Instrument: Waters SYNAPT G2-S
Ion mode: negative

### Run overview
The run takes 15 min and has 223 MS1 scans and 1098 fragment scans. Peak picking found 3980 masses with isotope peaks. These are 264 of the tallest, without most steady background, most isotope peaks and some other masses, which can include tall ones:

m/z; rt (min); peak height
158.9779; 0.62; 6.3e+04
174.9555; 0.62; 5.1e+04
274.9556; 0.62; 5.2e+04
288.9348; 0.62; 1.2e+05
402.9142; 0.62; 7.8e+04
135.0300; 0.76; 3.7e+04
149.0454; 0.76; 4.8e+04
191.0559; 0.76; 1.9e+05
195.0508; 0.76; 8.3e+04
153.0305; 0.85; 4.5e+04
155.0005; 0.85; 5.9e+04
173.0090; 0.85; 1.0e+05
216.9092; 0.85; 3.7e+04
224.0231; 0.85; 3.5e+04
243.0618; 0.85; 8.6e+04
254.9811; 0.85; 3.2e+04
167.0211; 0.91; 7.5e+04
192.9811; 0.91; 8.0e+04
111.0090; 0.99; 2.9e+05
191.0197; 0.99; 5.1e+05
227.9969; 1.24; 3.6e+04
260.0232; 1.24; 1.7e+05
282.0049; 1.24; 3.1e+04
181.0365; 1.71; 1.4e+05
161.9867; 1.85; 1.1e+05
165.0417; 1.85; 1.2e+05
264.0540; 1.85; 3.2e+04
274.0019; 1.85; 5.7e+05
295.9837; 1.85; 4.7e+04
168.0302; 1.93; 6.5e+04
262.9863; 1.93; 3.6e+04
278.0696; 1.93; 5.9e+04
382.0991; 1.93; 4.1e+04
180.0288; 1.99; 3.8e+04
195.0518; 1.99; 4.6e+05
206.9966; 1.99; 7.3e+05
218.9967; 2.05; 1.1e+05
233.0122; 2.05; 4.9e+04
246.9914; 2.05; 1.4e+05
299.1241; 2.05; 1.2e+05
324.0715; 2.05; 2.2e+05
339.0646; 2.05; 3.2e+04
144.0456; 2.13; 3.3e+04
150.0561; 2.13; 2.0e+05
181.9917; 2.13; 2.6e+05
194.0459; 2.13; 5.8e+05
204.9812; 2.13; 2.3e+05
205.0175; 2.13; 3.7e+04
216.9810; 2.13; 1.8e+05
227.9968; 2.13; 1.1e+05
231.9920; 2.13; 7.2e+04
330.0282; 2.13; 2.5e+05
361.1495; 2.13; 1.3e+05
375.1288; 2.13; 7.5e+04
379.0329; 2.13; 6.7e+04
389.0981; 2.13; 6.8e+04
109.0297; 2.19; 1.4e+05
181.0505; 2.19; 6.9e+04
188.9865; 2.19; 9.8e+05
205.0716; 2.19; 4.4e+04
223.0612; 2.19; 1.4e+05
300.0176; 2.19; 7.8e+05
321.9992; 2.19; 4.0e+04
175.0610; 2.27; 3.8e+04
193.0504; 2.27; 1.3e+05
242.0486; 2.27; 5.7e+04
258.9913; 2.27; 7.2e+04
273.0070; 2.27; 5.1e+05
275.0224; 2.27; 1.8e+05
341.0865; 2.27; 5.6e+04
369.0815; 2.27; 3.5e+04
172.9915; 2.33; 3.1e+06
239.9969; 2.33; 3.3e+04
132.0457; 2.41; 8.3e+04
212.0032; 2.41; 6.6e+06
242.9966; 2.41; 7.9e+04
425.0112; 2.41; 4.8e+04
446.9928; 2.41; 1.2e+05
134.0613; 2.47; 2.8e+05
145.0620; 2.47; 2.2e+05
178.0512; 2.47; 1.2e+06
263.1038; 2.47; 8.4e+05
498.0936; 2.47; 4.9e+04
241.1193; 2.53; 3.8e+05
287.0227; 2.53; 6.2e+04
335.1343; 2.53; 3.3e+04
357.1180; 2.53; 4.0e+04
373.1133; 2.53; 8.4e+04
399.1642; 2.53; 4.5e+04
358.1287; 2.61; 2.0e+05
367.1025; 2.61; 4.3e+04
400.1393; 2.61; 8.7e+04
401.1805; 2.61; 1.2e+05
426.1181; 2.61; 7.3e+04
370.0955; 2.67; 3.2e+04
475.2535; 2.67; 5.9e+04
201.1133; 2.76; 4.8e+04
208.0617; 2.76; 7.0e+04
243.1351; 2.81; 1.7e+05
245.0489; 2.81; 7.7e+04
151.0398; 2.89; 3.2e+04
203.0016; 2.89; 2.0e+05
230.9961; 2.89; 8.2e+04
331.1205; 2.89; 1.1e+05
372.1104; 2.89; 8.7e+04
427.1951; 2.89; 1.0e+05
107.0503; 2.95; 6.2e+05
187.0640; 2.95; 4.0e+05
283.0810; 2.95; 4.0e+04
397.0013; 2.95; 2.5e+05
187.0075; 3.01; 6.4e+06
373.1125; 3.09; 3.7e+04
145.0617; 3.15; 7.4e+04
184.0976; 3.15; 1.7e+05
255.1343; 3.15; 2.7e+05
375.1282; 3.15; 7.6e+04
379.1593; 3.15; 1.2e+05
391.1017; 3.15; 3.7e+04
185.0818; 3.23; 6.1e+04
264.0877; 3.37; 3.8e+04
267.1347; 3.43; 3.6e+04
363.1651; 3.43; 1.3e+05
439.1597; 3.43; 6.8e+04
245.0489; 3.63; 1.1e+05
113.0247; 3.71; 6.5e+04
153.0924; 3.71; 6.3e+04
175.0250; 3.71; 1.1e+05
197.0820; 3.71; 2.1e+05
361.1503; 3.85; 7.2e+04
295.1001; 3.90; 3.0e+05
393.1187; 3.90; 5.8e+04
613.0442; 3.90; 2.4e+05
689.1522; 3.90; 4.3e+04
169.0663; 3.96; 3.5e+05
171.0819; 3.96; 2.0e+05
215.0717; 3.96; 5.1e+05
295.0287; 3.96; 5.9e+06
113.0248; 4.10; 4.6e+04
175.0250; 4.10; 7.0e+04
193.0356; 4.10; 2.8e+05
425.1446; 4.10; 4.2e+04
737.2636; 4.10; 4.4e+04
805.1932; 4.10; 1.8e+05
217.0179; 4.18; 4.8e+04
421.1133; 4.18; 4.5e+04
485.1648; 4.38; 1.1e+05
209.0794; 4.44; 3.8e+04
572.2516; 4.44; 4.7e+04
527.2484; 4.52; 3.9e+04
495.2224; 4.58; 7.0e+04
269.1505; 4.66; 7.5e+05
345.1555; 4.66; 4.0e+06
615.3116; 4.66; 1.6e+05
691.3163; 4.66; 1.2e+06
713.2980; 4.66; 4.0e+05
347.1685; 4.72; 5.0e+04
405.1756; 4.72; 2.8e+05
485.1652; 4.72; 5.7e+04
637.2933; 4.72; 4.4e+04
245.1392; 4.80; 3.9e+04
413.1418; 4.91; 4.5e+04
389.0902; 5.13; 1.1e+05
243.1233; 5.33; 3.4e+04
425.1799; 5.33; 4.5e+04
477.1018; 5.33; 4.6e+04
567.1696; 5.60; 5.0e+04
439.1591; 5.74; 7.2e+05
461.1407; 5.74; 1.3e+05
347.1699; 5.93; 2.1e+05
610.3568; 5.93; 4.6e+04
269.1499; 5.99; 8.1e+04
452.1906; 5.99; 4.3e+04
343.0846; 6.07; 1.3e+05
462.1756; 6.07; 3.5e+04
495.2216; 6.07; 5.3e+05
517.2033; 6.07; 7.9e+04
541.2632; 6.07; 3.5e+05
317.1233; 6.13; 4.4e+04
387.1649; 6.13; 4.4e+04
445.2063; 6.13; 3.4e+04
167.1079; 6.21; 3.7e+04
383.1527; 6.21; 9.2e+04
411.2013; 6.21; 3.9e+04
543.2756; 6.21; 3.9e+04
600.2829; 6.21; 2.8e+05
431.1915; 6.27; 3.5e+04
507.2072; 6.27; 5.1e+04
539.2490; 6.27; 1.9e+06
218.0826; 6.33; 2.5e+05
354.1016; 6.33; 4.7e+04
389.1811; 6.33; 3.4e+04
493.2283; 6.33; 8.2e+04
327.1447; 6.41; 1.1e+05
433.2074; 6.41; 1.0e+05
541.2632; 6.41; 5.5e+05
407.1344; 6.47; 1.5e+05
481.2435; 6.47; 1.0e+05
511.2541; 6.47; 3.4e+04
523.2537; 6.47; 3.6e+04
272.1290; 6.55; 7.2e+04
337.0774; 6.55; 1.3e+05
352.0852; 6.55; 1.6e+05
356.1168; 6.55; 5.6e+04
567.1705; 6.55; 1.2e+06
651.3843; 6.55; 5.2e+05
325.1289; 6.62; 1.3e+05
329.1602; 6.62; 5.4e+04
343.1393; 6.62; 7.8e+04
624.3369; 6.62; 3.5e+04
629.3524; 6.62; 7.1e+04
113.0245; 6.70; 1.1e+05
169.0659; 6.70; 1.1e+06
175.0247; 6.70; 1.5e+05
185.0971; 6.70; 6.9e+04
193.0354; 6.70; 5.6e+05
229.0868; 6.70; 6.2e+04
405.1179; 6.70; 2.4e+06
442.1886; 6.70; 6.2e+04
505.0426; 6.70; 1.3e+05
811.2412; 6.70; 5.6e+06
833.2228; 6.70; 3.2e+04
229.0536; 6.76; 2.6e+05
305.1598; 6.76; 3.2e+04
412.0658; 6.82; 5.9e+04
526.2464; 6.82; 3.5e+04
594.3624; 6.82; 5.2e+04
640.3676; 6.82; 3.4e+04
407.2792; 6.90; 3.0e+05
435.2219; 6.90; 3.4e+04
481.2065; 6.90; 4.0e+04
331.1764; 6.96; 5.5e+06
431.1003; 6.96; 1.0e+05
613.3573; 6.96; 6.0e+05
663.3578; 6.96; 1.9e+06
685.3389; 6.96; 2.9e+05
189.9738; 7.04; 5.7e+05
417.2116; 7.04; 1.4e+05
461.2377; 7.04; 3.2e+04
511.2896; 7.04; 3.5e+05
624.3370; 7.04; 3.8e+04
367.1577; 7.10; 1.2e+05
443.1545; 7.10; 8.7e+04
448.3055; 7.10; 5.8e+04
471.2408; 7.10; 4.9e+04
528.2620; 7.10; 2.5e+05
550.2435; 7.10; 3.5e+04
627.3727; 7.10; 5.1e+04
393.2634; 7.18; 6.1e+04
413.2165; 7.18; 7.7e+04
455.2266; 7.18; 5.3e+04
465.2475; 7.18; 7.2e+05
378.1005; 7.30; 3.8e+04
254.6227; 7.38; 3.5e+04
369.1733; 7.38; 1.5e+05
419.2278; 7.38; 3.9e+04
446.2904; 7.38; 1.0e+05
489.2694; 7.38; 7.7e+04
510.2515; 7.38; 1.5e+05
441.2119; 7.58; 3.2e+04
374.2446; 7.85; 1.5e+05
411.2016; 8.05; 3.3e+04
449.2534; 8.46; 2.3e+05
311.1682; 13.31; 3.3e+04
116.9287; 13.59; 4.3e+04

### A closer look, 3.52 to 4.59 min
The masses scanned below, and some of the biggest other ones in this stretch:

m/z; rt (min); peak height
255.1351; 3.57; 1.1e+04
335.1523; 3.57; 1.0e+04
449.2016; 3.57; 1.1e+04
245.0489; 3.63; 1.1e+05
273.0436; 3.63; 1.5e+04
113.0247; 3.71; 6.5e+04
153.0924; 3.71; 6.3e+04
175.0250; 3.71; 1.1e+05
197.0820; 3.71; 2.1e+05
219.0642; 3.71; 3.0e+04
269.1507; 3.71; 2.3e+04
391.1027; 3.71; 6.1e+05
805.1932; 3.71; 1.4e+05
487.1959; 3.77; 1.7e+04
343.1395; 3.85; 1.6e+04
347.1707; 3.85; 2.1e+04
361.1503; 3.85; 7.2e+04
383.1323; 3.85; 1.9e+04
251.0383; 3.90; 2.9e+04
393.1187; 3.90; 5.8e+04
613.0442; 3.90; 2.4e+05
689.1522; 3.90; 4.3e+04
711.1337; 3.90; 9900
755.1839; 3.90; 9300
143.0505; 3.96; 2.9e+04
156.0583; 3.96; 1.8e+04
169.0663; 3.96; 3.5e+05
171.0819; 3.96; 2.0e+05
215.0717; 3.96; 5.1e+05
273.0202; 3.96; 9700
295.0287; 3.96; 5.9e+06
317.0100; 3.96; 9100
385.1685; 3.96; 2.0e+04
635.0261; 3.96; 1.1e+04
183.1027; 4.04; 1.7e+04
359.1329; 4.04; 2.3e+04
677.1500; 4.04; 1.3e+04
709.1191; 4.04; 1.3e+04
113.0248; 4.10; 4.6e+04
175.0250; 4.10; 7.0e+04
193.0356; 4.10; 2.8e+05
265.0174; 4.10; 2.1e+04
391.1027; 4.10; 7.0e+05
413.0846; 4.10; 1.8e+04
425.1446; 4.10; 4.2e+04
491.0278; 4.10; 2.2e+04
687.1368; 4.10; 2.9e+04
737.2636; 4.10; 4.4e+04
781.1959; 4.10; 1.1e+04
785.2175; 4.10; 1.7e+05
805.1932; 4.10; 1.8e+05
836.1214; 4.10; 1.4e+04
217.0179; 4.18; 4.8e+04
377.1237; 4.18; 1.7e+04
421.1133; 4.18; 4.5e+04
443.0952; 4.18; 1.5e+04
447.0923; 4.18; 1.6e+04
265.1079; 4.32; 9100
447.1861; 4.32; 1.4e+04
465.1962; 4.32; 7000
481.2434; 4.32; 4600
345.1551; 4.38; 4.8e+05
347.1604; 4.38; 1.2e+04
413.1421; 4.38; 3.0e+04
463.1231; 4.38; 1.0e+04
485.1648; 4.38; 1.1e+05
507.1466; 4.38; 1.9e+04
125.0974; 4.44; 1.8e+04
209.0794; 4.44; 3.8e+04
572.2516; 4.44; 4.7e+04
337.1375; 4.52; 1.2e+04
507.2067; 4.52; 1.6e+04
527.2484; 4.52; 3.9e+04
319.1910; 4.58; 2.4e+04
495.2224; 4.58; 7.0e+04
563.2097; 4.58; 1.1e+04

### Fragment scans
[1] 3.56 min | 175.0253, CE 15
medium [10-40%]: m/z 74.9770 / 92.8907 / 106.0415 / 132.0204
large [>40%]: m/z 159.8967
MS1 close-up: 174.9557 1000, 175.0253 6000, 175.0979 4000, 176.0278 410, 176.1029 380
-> Best ion formula, uncertain: C6H7O6-. Possibly formed in the source. Much of the strong signal is not assigned to this ion. The spectrum may be mixed.

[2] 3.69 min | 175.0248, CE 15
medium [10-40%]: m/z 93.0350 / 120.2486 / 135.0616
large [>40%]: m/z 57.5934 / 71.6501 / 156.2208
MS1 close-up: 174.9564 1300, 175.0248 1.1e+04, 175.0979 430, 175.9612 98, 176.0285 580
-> Best ion formula, uncertain: C6H7O6-. Possibly formed in the source. Much of the strong signal is not assigned to this ion.

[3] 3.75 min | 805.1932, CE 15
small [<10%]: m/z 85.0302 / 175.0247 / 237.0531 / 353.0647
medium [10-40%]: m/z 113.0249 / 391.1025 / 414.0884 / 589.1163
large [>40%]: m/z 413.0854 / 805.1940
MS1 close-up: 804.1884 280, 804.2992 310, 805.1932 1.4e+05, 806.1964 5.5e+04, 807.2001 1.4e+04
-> Unassigned.

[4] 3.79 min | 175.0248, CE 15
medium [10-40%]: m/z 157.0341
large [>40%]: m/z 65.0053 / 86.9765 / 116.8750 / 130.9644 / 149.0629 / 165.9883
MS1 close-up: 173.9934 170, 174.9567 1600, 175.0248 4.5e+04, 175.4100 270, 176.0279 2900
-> Best ion formula, uncertain: C6H7O6-. Much of the strong signal is not assigned to this ion.

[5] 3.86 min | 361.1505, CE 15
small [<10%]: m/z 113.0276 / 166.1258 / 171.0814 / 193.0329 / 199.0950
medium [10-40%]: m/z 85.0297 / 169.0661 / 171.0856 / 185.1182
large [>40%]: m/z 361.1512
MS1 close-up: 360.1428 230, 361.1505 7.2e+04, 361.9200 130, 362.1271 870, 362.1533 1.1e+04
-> Best ion formula, uncertain: C16H25O9-.
Fragment ions:
  361.1512 precursor
  185.1182 C10H17O3-
  171.0814 C12H11O-
  169.0661 C12H9O-
  85.0297 C4H5O2-

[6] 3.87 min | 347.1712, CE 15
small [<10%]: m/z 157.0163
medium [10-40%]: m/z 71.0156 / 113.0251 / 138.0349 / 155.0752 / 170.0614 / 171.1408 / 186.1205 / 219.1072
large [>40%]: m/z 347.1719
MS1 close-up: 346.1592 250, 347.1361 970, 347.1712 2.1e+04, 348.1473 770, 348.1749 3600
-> Best ion formula, uncertain: C16H27O8-.

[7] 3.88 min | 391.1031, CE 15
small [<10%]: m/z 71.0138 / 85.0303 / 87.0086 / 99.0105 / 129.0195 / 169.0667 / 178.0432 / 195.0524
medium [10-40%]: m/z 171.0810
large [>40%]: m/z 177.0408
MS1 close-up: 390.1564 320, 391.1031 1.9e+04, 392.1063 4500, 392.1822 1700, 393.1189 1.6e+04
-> Best ion formula, uncertain: C19H19O9-.
Fragment ions:
  195.0524 C6H11O7-
  177.0408 C6H9O6-
  171.0810 C12H11O-
  169.0667 C12H9O-
  129.0195 C5H5O4-
  87.0086 C3H3O3-
  85.0303 C4H5O2-
  71.0138 C3H3O2-

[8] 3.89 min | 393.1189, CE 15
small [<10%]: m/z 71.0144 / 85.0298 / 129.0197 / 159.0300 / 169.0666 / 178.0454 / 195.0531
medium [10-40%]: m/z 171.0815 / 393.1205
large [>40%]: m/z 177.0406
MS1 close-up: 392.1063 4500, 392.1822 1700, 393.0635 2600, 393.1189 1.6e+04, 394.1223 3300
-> C19H21O9-; most likely C19H22O9 as [M-H]-. No structure assigned.
Fragment ions:
  393.1205 precursor
  177.0406 C6H9O6-
  171.0815 C12H11O-
  169.0666 C12H9O-
  159.0300 C6H7O5-
  129.0197 C5H5O4-
  71.0144 C3H3O2-

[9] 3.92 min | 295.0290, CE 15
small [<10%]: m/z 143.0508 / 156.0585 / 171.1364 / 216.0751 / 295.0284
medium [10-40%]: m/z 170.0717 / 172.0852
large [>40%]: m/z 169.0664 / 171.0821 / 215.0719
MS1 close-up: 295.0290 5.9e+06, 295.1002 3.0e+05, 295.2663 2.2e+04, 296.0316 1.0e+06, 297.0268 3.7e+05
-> Tentatively Desmethylnaproxen-6-O-sulfate, CC(C(=O)O)c1ccc2cc(OS(=O)(=O)O)ccc2c1 (C13H12O6S, [M-H]-).
Fragment ions:
  295.0284 precursor
  215.0719 C13H11O3-
  171.0821 C12H11O-
  169.0664 C12H9O-
  143.0508 C10H7O-
Possible structures for C13H12O6S [M-H]- (probability):
  50% Desmethylnaproxen-6-O-sulfate, CC(C(=O)O)c1ccc2cc(OS(=O)(=O)O)ccc2c1
  50% other

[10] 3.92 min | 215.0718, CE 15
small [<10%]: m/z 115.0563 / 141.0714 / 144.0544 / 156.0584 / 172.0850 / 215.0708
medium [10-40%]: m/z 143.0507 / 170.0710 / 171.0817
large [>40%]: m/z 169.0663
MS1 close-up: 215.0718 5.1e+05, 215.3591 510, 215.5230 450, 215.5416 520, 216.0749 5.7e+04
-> Appears at about the same time as scan 9, whose fragments include this mass, so it may be a piece broken off in the ion source. From this scan alone: Ion formula C13H11O3-; adduct and structure open. Possibly formed in the source.
Fragment ions:
  215.0708 precursor
  171.0817 C12H11O-
  169.0663 C12H9O-
  143.0507 C10H7O-

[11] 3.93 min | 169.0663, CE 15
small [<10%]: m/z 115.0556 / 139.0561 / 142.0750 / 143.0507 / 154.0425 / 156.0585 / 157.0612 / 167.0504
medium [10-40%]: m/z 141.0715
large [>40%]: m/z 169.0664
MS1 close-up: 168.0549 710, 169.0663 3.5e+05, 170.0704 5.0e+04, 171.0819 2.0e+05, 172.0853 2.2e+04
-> Elutes with scan 9, whose fragments include this mass, so it may be a piece broken off in the ion source. Without that clue: Ion formula C12H9O-; adduct and structure open. Possibly formed in the source.
Fragment ions:
  169.0664 precursor
  143.0507 C10H7O-
  141.0715 C11H9-
  139.0561 C11H7-
  115.0556 C9H7-

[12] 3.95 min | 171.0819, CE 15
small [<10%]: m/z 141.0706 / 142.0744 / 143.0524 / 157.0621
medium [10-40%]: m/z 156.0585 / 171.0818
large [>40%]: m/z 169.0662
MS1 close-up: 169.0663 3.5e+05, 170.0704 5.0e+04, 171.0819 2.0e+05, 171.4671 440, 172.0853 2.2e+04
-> Appears at about the same time as scan 9, which has this ion among its fragments, so it may be a piece broken off in the ion source. Without that clue: Ion formula C12H11O-; adduct and structure open. Possibly formed in the source.

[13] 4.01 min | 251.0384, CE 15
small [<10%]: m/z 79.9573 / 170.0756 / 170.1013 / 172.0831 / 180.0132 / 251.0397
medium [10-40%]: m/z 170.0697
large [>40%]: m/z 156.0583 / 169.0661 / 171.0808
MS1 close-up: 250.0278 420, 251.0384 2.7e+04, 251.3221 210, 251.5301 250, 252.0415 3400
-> Level 4: C12H12O4S | [M-H]-.
Fragment ions:
  251.0397 precursor
  171.0808 C12H11O-
  169.0661 C12H9O-

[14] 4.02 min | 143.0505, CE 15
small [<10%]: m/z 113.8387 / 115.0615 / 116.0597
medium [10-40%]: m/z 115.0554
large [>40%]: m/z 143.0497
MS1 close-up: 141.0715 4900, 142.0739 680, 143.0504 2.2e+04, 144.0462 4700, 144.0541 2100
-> Ion formula C10H7O-; adduct and structure open. Possibly formed in the source.
Fragment ions:
  143.0497 precursor
  115.0554 C9H7-

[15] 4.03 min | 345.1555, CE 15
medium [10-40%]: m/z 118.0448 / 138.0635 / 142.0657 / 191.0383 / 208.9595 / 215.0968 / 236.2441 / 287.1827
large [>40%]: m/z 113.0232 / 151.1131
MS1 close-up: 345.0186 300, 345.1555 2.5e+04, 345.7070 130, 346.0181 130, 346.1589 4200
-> Best ion formula, uncertain: C16H25O8-. A better scan would help confirm this. Much of the strong signal is not assigned to this ion.

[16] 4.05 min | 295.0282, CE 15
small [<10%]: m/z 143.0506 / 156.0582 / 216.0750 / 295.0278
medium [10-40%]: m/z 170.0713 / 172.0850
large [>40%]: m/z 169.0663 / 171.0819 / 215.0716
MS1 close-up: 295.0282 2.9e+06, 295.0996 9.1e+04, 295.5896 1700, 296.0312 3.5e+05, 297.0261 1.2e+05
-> Tentatively Desmethylnaproxen-6-O-sulfate, CC(C(=O)O)c1ccc2cc(OS(=O)(=O)O)ccc2c1 (C13H12O6S, [M-H]-). Class: Naphthalenes.
Fragment ions:
  295.0278 precursor
  215.0716 C13H11O3-
  171.0819 C12H11O-
  169.0663 C12H9O-
  143.0506 C10H7O-
Possible structures for C13H12O6S [M-H]- (probability):
  50% Desmethylnaproxen-6-O-sulfate, CC(C(=O)O)c1ccc2cc(OS(=O)(=O)O)ccc2c1
  50% other

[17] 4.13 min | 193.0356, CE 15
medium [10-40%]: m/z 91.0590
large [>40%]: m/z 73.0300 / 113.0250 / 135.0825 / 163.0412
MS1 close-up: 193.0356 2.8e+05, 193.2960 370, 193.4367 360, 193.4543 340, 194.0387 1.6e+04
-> C6H9O7-; most likely C6H10O7 as [M-H]-. No structure assigned.
Fragment ions:
  113.0250 C5H5O3-
  73.0300 C3H5O2-
Possible structures for C6H10O7 [M-H]- (probability):
  32% Glucuronic acid, O=C(O)C1OC(O)C(O)C(O)C1O
  5% beta-fructuronic acid, O=C(O)C1OC(O)(CO)C(O)C1O
  4% 3,4,5,6-tetrahydroxy-6-(hydroxymethyl)oxan-2-one, O=C1OC(O)(CO)C(O)C(O)C1O
  59% other

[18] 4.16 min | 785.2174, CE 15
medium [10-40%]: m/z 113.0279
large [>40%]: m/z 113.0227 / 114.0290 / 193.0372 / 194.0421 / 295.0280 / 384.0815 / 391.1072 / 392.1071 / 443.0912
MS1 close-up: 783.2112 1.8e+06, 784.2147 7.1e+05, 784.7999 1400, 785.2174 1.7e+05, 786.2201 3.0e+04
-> The ion at 392.1071 would be the monomer if this is a proton-bound dimer.

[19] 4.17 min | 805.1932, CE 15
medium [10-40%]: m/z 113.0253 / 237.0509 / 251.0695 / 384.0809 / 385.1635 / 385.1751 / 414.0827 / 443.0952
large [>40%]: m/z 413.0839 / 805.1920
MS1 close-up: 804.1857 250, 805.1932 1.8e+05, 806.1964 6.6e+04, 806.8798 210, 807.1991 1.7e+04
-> No confident match or formula.

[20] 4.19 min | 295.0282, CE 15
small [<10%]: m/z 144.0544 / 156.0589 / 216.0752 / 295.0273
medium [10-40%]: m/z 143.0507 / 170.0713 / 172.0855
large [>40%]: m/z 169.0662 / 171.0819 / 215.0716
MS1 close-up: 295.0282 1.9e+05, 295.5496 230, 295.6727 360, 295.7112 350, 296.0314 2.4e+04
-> Tentatively Desmethylnaproxen-6-O-sulfate, CC(C(=O)O)c1ccc2cc(OS(=O)(=O)O)ccc2c1 (C13H12O6S, [M-H]-). Class: Naphthalenes.
Fragment ions:
  295.0273 precursor
  215.0716 C13H11O3-
  171.0819 C12H11O-
  169.0662 C12H9O-
  143.0507 C10H7O-
Possible structures for C13H12O6S [M-H]- (probability):
  50% Desmethylnaproxen-6-O-sulfate, CC(C(=O)O)c1ccc2cc(OS(=O)(=O)O)ccc2c1
  50% other

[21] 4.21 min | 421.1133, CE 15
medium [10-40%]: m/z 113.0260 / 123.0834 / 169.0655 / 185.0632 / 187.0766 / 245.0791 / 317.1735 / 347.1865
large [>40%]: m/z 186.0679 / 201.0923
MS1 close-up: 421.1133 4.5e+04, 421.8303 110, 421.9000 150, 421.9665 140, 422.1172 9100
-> Mass differences fit C6H8O6 to 245.0791.

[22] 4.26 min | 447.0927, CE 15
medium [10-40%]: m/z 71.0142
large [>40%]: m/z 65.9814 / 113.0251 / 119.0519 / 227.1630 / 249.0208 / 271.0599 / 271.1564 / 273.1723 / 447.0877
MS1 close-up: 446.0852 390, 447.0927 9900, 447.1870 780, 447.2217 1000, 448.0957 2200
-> C21H19O11-; most likely C21H20O11 as [M-H]-. No structure assigned. Much of the strong signal is not assigned to this ion.

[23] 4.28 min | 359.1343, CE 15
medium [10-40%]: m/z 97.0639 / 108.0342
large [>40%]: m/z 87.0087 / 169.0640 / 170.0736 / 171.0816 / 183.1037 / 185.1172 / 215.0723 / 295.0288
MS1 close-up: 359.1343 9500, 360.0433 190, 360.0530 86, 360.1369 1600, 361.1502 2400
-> Best ion formula, uncertain: C16H23O9-. Much of the strong signal is not assigned to this ion.

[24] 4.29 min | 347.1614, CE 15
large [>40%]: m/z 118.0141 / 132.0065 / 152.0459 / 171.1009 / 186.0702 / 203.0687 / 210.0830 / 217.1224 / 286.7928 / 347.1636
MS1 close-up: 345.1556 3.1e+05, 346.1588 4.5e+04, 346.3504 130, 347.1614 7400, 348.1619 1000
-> Best ion formula, uncertain: C16H25O8-. What was isolated is the M+2 isotope of that ion.

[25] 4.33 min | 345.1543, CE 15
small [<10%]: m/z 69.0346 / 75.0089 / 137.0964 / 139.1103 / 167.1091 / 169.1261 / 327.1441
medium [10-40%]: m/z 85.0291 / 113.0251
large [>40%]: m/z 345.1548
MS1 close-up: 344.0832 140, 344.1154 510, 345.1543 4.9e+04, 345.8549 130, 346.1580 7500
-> C16H25O8-; most likely C16H26O8 as [M-H]-. No structure assigned.
Fragment ions:
  345.1548 precursor
  327.1441 C16H23O7-
  167.1091 C10H15O2-
  137.0964 C9H13O-
  113.0251 C5H5O3-
  85.0291 C4H5O2-
  75.0089 C2H3O3-
  69.0346 C4H5O-

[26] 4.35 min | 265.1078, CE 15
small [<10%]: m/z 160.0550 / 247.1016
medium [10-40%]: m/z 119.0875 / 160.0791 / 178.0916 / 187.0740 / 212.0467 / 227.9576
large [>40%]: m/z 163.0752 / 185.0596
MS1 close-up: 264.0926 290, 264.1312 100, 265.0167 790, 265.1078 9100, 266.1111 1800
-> C14H17O5-; most likely C14H18O5 as [M-H]-. No structure assigned.
Fragment ions:
  185.0596 C12H9O2-
  163.0752 C10H11O2-
  119.0875 C9H11-

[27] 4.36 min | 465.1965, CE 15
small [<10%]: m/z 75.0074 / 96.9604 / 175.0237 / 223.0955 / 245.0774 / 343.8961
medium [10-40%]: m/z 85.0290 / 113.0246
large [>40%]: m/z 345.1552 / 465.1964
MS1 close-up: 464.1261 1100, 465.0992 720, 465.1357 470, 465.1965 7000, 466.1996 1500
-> Best ion formula, uncertain: C20H33O12-.
Fragment ions:
  465.1964 precursor
  345.1552 C16H25O8-
  175.0237 C6H7O6-
  113.0246 C5H5O3-
  85.0290 C4H5O2-

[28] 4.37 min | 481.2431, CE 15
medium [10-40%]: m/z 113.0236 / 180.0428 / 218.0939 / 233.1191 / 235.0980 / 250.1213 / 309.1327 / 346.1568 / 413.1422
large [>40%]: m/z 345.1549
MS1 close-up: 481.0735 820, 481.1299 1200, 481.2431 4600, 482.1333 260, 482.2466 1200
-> Formula candidates: C25H37O9- 0.72. If right, neutral C25H38O9, [M-H]-. If C25H37O9-: peaks explained: 345.1549 C16H25O8-, 309.1327 C16H21O6-, 235.0980 C13H15O4-, 233.1191 C14H17O3-, 113.0236 C5H5O3-.

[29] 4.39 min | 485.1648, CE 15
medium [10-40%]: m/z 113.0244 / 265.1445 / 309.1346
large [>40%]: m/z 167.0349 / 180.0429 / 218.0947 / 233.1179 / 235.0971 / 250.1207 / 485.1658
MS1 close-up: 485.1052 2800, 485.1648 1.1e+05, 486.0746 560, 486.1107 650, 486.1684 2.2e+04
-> C22H29O12-; most likely C22H30O12 as [M-H]-. No structure assigned.
Fragment ions:
  485.1658 precursor
  309.1346 C16H21O6-
  265.1445 C15H21O4-
  235.0971 C13H15O4-
  233.1179 C14H17O3-
  167.0349 C8H7O4-
  113.0244 C5H5O3-

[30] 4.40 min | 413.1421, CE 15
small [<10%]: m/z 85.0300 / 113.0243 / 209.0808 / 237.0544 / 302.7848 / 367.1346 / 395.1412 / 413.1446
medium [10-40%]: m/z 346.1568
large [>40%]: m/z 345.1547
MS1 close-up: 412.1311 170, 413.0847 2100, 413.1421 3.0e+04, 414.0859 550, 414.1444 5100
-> Elutes with scan 25, and the two masses fit one molecule, C16H26O8, as [M-H]- there and [M-H+HCOONa]- here. That would make the ion C17H26NaO10-.
Fragment ions:
  413.1446 precursor
  367.1346 C16H24NaO8-
  113.0243 C5H5O3-

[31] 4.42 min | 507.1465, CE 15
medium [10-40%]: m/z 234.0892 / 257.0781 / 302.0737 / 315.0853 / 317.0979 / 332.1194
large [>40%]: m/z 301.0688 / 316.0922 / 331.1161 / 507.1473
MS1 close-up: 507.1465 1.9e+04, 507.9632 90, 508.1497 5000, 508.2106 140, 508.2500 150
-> Comes out with scan 29, and the two masses fit one molecule, C22H30O12, as [M-H]- there and [M+Na-2H]- here. So this ion is probably C22H28NaO12-.
Fragment ions:
  507.1473 precursor
  331.1161 C16H20NaO6-
  301.0688 C14H14NaO6-
  257.0781 C13H14NaO4-

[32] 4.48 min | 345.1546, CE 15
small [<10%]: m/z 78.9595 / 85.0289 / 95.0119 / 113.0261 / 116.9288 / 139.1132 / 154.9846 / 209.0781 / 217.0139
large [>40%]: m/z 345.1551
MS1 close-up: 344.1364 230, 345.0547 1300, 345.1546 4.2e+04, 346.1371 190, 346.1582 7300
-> Best ion formula, uncertain: C16H25O8-.

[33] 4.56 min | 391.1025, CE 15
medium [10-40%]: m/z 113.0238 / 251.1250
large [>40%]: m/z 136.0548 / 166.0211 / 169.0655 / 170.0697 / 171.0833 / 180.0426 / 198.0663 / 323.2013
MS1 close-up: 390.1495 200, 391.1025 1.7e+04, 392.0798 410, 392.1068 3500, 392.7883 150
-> Best ion formula, uncertain: C19H19O9-. Much of the strong signal is not assigned to this ion.

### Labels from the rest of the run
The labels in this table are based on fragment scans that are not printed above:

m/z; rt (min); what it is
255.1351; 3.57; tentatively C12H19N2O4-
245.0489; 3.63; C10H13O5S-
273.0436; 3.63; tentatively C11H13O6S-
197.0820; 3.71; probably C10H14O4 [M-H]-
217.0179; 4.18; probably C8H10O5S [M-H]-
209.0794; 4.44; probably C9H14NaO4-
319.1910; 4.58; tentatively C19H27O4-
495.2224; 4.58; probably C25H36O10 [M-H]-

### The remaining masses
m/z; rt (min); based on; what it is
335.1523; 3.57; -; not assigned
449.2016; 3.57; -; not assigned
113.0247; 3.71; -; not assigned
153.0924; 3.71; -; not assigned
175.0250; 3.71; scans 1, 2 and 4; tentatively C6H7O6- (the spectrum may be mixed)
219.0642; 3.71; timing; probably [M+Na-2H]- of the molecule that gives 197.0820 (C10H14O4)
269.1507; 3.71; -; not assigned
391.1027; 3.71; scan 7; tentatively C19H19O9-
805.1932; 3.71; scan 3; not assigned
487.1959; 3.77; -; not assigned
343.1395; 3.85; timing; probably [M-H-H2O]- of the molecule that gives 361.1503 (tentatively C16H26O9)
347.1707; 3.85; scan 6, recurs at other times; tentatively C16H27O8- (perhaps background, or a peak's tail)
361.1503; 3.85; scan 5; tentatively C16H25O9-, which with 383.1323 and 343.1395 fits [M-H]- of C16H26O9
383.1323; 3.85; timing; probably [M+Na-2H]- of the molecule that gives 361.1503 (tentatively C16H26O9)
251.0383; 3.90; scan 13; probably C12H12O4S [M-H]-
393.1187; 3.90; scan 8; probably C19H22O9 [M-H]-
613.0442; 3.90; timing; probably [2M+Na-2H]- of the molecule that gives 295.0287 (tentatively Desmethylnaproxen-6-O-sulfate)
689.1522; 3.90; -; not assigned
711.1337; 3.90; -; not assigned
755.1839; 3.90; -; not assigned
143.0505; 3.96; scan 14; C10H7O-
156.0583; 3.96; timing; probably an in-source fragment of the molecule that gives 251.0383 (C12H12O4S)
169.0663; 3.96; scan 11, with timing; C12H9O-, probably an in-source fragment of the molecule that gives 295.0287 (tentatively Desmethylnaproxen-6-O-sulfate)
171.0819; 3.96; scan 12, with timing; C12H11O-, probably an in-source fragment of the molecule that gives 295.0287 (tentatively Desmethylnaproxen-6-O-sulfate)
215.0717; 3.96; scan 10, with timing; C13H11O3-, probably an in-source fragment of the molecule that gives 295.0287 (tentatively Desmethylnaproxen-6-O-sulfate)
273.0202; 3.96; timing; probably [M+Na-2H]- of the molecule that gives 251.0383 (C12H12O4S)
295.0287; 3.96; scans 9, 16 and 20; tentatively Desmethylnaproxen-6-O-sulfate, C13H12O6S [M-H]-
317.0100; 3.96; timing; probably [M+Na-2H]- of the molecule that gives 295.0287 (tentatively Desmethylnaproxen-6-O-sulfate)
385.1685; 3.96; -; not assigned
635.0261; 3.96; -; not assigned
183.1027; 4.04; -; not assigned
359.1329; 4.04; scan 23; tentatively C16H23O9- (the spectrum may be mixed)
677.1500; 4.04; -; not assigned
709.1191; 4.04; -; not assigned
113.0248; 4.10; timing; probably an in-source fragment of the molecule that gives 193.0356 (C6H10O7)
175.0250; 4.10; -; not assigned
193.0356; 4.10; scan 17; probably C6H10O7 [M-H]-
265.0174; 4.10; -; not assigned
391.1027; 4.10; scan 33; tentatively C19H19O9- (the spectrum may be mixed), which with 413.0846 and 805.1932 fits [M-H]- of C19H20O9
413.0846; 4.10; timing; probably [M+Na-2H]- of the molecule that gives 391.1027 (tentatively C19H20O9)
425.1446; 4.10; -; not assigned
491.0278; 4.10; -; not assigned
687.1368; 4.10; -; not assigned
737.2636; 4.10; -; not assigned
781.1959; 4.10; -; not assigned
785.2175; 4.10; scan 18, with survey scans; probably an isotope peak of 783.2112
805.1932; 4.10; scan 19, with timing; probably [2M+Na-2H]- of the molecule that gives 391.1027 (tentatively C19H20O9)
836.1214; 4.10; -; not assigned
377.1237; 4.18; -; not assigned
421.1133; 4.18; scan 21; not assigned
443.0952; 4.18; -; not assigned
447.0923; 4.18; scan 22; probably C21H20O11 [M-H]- (the spectrum may be mixed)
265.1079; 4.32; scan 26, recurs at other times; probably C14H18O5 [M-H]- (perhaps background, or a peak's tail)
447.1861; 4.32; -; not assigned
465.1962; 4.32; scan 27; tentatively C20H33O12-
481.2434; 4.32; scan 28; not assigned
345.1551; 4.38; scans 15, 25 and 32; probably C16H26O8 [M-H]-
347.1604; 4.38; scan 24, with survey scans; probably an isotope peak of 345.1551
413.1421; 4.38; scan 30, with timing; probably [M-H+HCOONa]- of the molecule that gives 345.1551 (C16H26O8)
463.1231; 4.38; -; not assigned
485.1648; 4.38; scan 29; probably C22H30O12 [M-H]-
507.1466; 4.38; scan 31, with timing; probably [M+Na-2H]- of the molecule that gives 485.1648 (C22H30O12)
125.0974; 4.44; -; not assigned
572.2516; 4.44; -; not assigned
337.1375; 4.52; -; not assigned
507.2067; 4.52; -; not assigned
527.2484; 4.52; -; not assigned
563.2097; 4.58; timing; probably [M-H+HCOONa]- of the molecule that gives 495.2224 (C25H36O10)

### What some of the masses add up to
- At 3.71 min, 2 masses probably come from one molecule, C10H14O4: 197.0820 [M-H]- and 219.0642 [M+Na-2H]-.
- At 3.85 min, 3 masses probably come from one molecule, C16H26O9: 361.1503 [M-H]-, 383.1323 [M+Na-2H]- and 343.1395 [M-H-H2O]-.
- At 3.90 min, 3 masses probably come from one molecule, C12H12O4S: 251.0383 [M-H]-, 273.0202 [M+Na-2H]- and 156.0583 fragment.
- At 3.96 min, 6 masses probably come from one molecule, tentatively Desmethylnaproxen-6-O-sulfate (C13H12O6S): 295.0287 [M-H]-, 317.0100 [M+Na-2H]-, 613.0442 [2M+Na-2H]-, 169.0663 fragment, 171.0819 fragment and 215.0717 fragment.
- At 4.10 min, 2 masses probably come from one molecule, C6H10O7: 193.0356 [M-H]- and 113.0248 fragment.
- At 4.10 min, 3 masses probably come from one molecule, C19H20O9: 391.1027 [M-H]-, 413.0846 [M+Na-2H]- and 805.1932 [2M+Na-2H]-.
- At 4.38 min, 2 masses probably come from one molecule, C16H26O8: 345.1551 [M-H]- and 413.1421 [M-H+HCOONa]-.
- At 4.38 min, 2 masses probably come from one molecule, C22H30O12: 485.1648 [M-H]- and 507.1466 [M+Na-2H]-.
- At 4.58 min, 2 masses probably come from one molecule, C25H36O10: 495.2224 [M-H]- and 563.2097 [M-H+HCOONa]-.